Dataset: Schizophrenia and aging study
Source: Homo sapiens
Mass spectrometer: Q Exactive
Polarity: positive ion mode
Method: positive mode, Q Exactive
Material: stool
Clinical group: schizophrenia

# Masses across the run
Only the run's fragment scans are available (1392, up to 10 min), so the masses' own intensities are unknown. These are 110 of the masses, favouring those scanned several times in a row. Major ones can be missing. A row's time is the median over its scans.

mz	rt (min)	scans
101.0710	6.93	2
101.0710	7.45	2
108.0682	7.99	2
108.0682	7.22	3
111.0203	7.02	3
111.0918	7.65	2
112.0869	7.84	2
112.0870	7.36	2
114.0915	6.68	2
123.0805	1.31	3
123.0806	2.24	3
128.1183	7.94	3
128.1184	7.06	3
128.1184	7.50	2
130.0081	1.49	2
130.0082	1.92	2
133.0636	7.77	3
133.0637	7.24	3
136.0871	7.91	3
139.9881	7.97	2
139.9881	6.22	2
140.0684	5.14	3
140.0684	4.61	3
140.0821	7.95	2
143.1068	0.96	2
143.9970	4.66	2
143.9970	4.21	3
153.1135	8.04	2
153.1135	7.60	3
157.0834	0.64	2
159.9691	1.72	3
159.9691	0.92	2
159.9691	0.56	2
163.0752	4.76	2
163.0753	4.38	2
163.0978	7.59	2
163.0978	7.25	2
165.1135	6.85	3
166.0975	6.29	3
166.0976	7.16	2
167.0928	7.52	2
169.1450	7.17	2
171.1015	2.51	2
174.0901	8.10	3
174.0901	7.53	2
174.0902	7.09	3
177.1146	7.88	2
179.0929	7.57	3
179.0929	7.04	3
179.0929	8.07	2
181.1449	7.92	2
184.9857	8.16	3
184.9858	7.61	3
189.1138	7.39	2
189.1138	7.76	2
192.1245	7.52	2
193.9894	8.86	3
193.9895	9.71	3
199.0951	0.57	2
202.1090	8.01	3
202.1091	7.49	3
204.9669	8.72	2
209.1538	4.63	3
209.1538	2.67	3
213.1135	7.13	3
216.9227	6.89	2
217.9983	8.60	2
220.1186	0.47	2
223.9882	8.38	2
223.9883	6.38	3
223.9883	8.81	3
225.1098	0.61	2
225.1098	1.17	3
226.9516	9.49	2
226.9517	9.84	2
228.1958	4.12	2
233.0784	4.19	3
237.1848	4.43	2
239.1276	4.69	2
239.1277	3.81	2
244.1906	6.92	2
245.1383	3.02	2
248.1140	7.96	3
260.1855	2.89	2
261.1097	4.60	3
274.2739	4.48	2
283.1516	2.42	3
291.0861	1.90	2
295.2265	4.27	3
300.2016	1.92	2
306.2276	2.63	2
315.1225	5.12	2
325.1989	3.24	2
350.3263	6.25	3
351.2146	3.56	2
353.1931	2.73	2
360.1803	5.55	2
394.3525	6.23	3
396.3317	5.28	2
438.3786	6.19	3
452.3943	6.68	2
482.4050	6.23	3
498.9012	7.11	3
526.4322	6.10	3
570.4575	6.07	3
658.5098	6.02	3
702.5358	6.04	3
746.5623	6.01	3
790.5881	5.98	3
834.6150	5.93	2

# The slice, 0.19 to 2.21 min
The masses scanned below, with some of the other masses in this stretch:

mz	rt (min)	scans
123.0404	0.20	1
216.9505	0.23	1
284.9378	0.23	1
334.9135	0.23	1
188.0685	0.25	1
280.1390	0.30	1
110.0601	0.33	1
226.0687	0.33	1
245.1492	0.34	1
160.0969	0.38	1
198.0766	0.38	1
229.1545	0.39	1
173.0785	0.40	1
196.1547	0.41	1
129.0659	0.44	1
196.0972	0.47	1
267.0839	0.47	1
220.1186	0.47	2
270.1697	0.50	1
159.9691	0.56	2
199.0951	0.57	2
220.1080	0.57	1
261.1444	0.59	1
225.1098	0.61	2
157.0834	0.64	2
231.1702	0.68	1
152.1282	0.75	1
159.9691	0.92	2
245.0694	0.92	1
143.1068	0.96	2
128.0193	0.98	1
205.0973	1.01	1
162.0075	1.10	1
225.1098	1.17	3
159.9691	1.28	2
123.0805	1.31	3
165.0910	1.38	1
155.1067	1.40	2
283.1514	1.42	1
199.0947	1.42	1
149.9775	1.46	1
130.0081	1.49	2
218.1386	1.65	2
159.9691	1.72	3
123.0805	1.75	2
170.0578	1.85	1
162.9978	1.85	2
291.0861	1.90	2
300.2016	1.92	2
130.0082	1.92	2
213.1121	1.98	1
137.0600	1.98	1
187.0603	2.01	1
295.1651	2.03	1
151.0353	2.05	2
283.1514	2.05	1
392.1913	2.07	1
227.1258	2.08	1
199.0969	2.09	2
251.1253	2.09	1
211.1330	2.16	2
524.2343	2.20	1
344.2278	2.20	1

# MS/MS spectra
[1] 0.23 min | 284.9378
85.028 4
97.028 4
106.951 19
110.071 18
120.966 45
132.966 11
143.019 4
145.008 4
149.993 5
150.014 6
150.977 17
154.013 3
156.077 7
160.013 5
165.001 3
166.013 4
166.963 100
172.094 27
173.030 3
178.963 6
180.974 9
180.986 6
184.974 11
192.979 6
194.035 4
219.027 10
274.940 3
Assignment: Reads as inorganic or metal-containing ion. This scan alone may not settle the call. (p = 0.78)

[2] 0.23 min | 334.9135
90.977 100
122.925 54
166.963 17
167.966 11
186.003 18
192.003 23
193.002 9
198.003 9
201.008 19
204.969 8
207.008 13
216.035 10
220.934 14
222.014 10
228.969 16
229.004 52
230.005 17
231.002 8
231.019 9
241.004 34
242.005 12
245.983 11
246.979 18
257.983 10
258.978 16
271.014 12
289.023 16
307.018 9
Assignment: Formula: undetermined. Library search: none.

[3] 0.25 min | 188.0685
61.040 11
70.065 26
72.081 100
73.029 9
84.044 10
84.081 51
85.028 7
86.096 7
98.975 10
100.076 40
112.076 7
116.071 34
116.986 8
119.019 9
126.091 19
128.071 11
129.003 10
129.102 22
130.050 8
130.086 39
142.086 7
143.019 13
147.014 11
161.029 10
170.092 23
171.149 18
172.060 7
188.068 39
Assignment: Tentative composition C9H11NNaO2+. Another ion of the same compound would help confirm this.

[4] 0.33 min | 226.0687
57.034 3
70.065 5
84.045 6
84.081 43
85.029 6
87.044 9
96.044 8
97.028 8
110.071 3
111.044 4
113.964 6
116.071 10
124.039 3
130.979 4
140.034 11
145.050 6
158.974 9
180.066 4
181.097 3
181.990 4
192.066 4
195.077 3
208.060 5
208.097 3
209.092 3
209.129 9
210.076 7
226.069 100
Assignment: Tentative composition C8H13NNaO5+. This scan alone may not settle the call. (p = 0.69)

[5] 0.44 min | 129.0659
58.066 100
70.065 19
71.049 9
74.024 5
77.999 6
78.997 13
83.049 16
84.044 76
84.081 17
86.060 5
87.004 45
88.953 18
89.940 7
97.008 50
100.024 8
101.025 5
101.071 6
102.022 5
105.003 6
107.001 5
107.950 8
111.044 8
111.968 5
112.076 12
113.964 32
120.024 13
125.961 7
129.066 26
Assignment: Neutral losses: CH3NO to 84.044. Composition C5H9N2O2+; not identified further.

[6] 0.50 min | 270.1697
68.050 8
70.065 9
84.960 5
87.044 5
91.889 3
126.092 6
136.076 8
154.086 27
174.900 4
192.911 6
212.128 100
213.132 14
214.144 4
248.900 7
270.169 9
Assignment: Tentative composition C14H24NO4+. This scan alone may not settle the call. (p = 0.79)

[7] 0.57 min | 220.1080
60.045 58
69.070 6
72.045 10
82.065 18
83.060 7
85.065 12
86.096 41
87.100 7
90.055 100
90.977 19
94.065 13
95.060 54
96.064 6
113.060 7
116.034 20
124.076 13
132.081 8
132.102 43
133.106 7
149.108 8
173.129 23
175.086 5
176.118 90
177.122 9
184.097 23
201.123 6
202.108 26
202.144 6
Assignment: Neutral losses: CO2 to 176.118. Tentative composition C11H14N3O2+. Another ion of the same compound would help confirm this. (p = 0.57)

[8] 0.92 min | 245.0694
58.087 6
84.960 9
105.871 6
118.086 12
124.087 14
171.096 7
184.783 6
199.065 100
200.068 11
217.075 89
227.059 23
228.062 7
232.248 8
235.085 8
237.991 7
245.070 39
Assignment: Reads as metal adduct ion. (p = 0.85)

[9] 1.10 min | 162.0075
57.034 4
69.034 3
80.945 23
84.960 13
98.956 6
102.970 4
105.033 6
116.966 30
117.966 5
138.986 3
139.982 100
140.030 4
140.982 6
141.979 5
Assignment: Reads as inorganic or metal-containing ion. (p = 0.80)

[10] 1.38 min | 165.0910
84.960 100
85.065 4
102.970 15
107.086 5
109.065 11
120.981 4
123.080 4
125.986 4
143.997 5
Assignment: Composition C10H13O2+; not identified further. This scan alone may not settle the call. Much of the strong signal is not assigned to this ion.

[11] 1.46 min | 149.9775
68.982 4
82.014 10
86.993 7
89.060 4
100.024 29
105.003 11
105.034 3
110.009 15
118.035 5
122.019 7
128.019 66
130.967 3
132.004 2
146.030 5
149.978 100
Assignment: Reads as magnesium adduct ion (MgC3H3O4Na+). (p = 0.60)

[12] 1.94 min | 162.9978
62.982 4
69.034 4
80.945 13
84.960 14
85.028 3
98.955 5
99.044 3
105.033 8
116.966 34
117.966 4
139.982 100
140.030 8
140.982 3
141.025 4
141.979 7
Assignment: Reads as inorganic or metal-containing ion. (p = 0.80)

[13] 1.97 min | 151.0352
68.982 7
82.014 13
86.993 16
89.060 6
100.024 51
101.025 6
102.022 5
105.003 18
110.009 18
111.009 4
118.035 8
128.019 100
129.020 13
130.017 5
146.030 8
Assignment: Reads as magnesium adduct ion (MgC5H7N2O2+). (p = 0.79)

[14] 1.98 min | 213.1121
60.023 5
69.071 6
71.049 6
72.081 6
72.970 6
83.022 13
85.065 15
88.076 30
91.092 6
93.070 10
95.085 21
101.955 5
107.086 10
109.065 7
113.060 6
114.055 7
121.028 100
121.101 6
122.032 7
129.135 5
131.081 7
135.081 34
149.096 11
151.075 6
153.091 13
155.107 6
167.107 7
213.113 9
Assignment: Neutral losses: C2H4O2 to 153.091, CH2O2 + H2O to 149.096. Tentative composition C11H17O4+. Much of the strong signal is not assigned to this ion.

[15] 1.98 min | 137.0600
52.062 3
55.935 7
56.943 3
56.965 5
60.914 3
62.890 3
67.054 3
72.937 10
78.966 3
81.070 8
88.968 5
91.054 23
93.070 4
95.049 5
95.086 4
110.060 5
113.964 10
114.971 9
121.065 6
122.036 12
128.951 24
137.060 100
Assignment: Neutral losses: C2H2O to 95.049, CO2 to 93.070, CH2O2 to 91.054. Ion C8H9O2+, likely [M+H]+ of C8H8O2; structure open.

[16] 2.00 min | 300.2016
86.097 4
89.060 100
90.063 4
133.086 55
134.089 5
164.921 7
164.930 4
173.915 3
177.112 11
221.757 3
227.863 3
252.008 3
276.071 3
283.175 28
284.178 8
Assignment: Neutral losses: NH3 to 283.175. [M+NH4]+ of C12H26O7, probably Hexaethylene glycol, OCCOCCOCCOCCOCCOCCO. (p = 0.90). Likely class: Organooxygen compounds. This scan alone may not settle the call.
Possible structures for C12H26O7 [M+NH4]+ (probability): Hexaethylene glycol, OCCOCCOCCOCCOCCOCCO, p=90%; other, p=10%

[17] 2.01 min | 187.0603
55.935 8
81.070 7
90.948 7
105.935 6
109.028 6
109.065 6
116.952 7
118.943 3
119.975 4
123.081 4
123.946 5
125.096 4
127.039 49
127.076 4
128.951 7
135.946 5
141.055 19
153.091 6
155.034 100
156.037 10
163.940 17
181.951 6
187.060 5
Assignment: Neutral losses: CH4O to 155.034, CH2O2 to 141.055, C2H4O2 to 127.039. Ion C8H11O5+, likely [M+H]+ of C8H10O5; structure open. (p = 0.78).
Possible structures for C8H10O5 [M+H]+ (probability): methyl 2-(3-methoxy-5-oxo-2H-furan-2-yl)acetate, COC(=O)CC1OC(=O)C=C1OC, p=33%; methyl 2-(4-hydroxy-3-methyl-5-oxo-2H-furan-2-yl)acetate, COC(=O)CC1OC(=O)C(O)=C1C, p=4%; methyl 3-(2,5-dioxooxolan-3-yl)propanoate, COC(=O)CCC1CC(=O)OC1=O, p=3%; other, p=60%

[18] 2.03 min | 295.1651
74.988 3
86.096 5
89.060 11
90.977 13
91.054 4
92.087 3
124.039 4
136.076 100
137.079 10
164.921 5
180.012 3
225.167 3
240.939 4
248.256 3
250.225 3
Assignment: Likely H-Tyr-Ile-OH, CCC(C)C(NC(=O)C(N)Cc1ccc(O)cc1)C(=O)O or a close isomer (C15H22N2O4, [M+H]+). (p = 0.76) Likely class: Carboxylic acids and derivatives.

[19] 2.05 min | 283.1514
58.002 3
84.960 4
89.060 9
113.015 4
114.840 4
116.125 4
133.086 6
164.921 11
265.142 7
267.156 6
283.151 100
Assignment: Neutral losses: H2O to 265.142. Tentative composition C13H24NaO5+. The call may need more than this one scan.

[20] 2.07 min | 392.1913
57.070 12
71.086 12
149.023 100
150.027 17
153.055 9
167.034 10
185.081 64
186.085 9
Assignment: Tentative composition C17H30NO9+. (p = 0.60)

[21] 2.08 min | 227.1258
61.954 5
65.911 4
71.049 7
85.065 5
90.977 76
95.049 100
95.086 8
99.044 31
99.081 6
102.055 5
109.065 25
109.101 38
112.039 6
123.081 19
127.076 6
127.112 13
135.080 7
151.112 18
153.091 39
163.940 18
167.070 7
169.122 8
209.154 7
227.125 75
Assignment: Tentative composition C10H20NaO4+. The call may need more than this one scan. (p = 0.55)

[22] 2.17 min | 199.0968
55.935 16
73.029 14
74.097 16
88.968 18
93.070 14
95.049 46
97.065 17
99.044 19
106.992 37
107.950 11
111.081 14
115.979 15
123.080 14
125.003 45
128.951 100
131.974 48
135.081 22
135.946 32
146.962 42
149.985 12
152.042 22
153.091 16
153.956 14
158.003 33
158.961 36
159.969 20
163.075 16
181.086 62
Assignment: Neutral losses: H2O to 181.086, 2 H2O to 163.075, CH2O2 to 153.091, CH2O2 + H2O to 135.081. Composition C10H15O4+; not identified further. This scan alone may not settle the call. Much of the strong signal is not assigned to this ion.

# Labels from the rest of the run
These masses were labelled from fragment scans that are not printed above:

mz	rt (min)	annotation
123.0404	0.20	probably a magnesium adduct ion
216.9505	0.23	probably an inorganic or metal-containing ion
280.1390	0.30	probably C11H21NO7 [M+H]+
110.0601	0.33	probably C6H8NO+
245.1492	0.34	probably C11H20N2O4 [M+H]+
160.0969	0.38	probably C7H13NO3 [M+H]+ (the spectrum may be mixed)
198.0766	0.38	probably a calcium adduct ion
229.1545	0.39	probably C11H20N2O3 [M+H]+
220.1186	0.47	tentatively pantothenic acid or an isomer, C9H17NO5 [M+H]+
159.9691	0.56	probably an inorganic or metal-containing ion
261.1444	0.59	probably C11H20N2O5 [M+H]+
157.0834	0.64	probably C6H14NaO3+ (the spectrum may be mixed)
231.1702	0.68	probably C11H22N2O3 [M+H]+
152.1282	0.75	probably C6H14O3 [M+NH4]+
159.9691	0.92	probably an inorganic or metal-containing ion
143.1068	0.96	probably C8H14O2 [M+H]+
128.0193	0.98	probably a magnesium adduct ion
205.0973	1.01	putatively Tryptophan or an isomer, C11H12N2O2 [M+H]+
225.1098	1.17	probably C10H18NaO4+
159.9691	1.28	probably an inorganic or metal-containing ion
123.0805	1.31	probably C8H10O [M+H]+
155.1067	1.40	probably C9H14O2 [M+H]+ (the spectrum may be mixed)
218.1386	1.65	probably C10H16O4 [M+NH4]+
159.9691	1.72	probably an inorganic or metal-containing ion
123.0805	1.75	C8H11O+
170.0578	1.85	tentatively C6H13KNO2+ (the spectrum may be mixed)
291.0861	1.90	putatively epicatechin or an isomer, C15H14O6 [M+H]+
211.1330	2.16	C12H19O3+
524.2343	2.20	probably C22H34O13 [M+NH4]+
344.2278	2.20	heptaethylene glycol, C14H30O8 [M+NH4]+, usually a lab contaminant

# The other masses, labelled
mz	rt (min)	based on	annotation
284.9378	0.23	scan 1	probably an inorganic or metal-containing ion
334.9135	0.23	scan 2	unassigned
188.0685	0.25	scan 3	tentatively C9H11NNaO2+
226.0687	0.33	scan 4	tentatively C8H13NNaO5+
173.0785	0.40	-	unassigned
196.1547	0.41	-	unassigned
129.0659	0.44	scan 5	probably C5H9N2O2+
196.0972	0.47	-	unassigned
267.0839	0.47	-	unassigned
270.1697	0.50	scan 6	tentatively C14H24NO4+
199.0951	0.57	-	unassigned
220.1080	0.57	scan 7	tentatively C11H14N3O2+
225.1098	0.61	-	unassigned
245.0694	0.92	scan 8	probably a metal adduct ion
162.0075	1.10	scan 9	probably an inorganic or metal-containing ion
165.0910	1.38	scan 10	probably C10H13O2+ (the spectrum may be mixed)
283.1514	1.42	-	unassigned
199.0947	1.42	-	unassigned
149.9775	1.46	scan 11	probably a magnesium adduct ion
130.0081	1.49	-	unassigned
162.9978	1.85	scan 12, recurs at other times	probably an inorganic or metal-containing ion (perhaps background, or a peak's tail)
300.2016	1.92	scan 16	likely Hexaethylene glycol, C12H26O7 [M+NH4]+, usually a lab contaminant
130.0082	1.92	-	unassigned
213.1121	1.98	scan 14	tentatively C11H17O4+ (the spectrum may be mixed)
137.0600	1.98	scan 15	probably C8H8O2 [M+H]+
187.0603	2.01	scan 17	probably C8H10O5 [M+H]+
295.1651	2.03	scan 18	likely H-Tyr-Ile-OH or an isomer, C15H22N2O4 [M+H]+
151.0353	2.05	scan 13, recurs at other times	probably a magnesium adduct ion (perhaps background, or a peak's tail)
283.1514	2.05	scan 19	tentatively C13H24NaO5+
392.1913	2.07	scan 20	tentatively C17H30NO9+
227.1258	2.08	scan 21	tentatively C10H20NaO4+
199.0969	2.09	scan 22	probably C10H15O4+ (the spectrum may be mixed)
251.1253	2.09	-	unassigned